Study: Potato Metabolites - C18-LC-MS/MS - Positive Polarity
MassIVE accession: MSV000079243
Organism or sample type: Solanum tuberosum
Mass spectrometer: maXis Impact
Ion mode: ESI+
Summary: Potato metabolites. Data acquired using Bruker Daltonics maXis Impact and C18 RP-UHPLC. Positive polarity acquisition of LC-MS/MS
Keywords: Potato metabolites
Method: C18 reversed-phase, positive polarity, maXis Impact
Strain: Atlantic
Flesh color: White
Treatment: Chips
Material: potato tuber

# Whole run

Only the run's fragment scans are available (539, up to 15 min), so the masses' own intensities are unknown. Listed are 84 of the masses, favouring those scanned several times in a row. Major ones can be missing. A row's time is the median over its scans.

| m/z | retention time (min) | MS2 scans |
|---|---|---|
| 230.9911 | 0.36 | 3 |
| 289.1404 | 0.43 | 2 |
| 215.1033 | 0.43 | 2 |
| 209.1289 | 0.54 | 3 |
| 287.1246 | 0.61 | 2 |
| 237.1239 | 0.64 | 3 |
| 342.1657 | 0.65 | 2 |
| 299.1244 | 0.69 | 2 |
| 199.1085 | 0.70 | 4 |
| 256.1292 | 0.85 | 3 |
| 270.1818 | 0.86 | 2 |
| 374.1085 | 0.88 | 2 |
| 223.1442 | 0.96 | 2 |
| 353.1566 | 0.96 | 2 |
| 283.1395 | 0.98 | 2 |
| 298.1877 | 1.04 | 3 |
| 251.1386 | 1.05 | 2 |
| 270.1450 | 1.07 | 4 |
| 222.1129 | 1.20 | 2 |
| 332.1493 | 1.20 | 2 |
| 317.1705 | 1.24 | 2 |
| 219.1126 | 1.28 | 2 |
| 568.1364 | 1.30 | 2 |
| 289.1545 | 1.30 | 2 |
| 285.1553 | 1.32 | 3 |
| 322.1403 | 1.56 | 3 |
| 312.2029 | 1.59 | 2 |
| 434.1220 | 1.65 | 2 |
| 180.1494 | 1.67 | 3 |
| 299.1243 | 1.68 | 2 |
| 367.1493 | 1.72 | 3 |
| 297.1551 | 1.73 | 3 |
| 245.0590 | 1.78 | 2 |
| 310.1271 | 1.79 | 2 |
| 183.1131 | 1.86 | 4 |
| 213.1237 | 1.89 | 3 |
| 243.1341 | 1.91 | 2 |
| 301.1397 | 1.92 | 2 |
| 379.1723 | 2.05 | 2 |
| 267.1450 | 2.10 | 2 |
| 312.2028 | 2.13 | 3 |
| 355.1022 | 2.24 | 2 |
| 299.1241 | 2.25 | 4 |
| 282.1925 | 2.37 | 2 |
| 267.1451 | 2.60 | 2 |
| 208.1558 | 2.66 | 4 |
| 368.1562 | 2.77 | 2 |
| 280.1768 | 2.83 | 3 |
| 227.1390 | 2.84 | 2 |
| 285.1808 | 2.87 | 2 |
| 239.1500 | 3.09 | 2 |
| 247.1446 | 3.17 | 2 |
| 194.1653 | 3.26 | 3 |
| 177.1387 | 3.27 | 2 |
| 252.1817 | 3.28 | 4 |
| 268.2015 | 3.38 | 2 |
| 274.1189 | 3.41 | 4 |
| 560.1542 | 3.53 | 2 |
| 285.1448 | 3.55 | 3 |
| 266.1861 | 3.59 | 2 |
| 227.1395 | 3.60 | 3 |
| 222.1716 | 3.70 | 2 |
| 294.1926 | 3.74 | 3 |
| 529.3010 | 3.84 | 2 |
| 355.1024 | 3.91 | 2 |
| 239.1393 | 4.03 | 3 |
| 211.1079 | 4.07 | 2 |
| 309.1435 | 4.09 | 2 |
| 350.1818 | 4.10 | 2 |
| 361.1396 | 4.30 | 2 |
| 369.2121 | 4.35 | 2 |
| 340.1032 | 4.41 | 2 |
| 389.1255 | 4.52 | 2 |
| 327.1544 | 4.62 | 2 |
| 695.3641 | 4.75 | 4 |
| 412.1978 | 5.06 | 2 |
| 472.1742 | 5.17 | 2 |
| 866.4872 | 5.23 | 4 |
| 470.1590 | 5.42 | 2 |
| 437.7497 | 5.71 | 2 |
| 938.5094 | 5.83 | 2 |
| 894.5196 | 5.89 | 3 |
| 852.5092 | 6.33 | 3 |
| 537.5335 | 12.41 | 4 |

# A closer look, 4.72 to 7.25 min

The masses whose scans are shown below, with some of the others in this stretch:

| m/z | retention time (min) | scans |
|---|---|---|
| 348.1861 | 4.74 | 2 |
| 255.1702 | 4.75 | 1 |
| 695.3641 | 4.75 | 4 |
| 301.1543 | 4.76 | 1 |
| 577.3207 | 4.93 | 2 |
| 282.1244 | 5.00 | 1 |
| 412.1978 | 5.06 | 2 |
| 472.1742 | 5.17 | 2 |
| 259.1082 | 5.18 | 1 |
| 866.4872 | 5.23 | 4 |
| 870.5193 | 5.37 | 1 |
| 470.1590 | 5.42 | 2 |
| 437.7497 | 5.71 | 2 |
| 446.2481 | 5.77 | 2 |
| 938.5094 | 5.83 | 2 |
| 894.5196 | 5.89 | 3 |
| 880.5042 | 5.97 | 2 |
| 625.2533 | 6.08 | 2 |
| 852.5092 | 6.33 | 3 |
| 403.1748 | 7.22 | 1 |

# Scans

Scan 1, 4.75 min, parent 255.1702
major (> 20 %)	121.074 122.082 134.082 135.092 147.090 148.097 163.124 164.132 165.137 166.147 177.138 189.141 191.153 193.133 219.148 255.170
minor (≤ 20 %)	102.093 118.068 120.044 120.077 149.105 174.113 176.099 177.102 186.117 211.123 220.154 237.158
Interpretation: Ion C13H23N2O3+, likely [M+H]+ of C13H22N2O3; structure open.
Annotated peaks:
m/z 255.170 C13H23N2O3+ (precursor)
m/z 237.158 C13H21N2O2+
m/z 219.148 C13H19N2O+
m/z 193.133 C11H17N2O+
m/z 191.153 C12H19N2+
m/z 177.138 C11H17N2+
m/z 177.102 C10H13N2O+
m/z 174.113 C8H16NO3+
m/z 165.137 C10H17N2+
m/z 164.132 C10H16N2+•
m/z 163.124 C10H15N2+
m/z 148.097 C6H14NO3+
m/z 135.092 C8H11N2+
m/z 134.082 C5H12NO3+
m/z 122.082 C4H12NO3+
m/z 120.044 C7H6NO+

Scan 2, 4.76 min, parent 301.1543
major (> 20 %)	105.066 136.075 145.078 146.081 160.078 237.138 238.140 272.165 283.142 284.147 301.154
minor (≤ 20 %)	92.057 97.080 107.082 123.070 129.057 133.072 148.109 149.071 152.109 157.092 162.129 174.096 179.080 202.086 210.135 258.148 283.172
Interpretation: Ion C17H21N2O3+, likely [M+H]+ of C17H20N2O3; structure open.
Annotated peaks:
m/z 301.154 C17H21N2O3+ (precursor)
m/z 283.142 C17H19N2O2+
m/z 258.148 C16H20NO2+
m/z 237.138 C16H17N2+
m/z 210.135 C11H18N2O2+•
m/z 202.086 C12H12NO2+
m/z 149.071 C8H9N2O+
m/z 146.081 C6H12NO3+
m/z 136.075 C8H10NO+
m/z 129.057 C9H7N+•
m/z 107.082 C3H11N2O2+
m/z 105.066 C3H9N2O2+

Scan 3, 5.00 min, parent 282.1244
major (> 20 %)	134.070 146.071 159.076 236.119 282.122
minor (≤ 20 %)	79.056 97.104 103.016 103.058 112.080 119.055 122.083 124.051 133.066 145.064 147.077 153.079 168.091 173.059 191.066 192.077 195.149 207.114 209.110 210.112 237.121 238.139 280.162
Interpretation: Ion C16H16N3O2+, likely [M+H]+ of C16H15N3O2; structure open.
Annotated peaks:
m/z 282.122 C16H16N3O2+ (precursor)
m/z 236.119 C15H14N3+
m/z 192.077 C9H10N3O2+
m/z 146.071 C8H8N3+
m/z 133.066 C9H9O+
m/z 124.051 C5H6N3O+

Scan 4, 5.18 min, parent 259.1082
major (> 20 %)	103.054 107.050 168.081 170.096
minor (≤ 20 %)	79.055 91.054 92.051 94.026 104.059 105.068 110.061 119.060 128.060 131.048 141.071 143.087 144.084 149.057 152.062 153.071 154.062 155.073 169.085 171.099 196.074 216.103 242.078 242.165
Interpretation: Ion C14H15N2O3+, likely [M+H]+ of C14H14N2O3; structure open.
Annotated peaks:
m/z 216.103 C13H14NO2+
m/z 196.074 C13H10NO+
m/z 170.096 C12H12N+
m/z 168.081 C12H10N+
m/z 155.073 C11H9N+•
m/z 153.071 C12H9+
m/z 131.048 C9H7O+
m/z 107.050 C7H7O+
m/z 103.054 C8H7+
m/z 91.054 C7H7+
Candidates for C14H14N2O3 [M+H]+, with the chance of each:
NC(=O)c1cccn1C(Cc1ccccc1)C(=O)O (in silico): 0.09
NC(=O)c1ccn(C(Cc2ccccc2)C(=O)O)c1 (in silico): 0.08
not listed: 0.83

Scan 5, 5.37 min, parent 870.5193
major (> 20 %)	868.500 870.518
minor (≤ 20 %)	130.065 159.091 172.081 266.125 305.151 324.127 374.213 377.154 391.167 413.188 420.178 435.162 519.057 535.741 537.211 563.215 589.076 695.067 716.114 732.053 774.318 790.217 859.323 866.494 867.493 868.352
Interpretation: Fragments with one fitting formula: 159.091 C10H11N2+, 130.065 C9H8N+. Commonly read as 159.091 (tryptophan immonium), though other structures fit.

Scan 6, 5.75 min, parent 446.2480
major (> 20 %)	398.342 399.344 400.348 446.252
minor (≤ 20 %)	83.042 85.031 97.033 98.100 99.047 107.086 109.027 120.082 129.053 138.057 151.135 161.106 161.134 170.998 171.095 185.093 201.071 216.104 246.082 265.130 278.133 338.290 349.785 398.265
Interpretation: Fragments with one fitting formula: 161.134 C12H17+, 120.082 C8H10N+, 107.086 C8H11+.

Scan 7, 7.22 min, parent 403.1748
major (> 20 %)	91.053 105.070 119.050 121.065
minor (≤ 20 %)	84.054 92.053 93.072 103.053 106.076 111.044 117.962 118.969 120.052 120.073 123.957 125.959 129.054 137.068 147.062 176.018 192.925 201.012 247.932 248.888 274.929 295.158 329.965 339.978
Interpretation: The ion is C22H27O7+.
Annotated peaks:
m/z 129.054 C6H9O3+
m/z 121.065 C8H9O+
m/z 119.050 C8H7O+
m/z 111.044 C6H7O2+
m/z 105.070 C8H9+
m/z 91.053 C7H7+

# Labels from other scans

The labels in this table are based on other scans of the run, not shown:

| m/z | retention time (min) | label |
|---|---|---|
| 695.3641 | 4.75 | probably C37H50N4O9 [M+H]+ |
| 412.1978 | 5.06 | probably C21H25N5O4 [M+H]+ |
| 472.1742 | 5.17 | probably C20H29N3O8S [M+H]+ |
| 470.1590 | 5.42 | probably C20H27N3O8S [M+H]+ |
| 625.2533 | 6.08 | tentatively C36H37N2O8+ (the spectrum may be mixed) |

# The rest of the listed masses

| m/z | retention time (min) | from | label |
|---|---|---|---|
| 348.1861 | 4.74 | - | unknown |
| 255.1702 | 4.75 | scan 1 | probably C13H22N2O3 [M+H]+ |
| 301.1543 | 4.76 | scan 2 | probably C17H20N2O3 [M+H]+ |
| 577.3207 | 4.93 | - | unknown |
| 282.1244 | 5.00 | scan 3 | probably C16H15N3O2 [M+H]+ |
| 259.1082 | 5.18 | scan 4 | probably C14H14N2O3 [M+H]+ |
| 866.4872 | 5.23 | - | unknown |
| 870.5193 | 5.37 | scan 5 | unknown |
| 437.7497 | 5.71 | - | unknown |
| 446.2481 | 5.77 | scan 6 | unknown |
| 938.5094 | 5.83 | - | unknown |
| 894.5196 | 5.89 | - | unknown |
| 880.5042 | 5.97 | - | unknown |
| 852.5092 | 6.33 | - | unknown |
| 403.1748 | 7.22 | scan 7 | C22H27O7+ |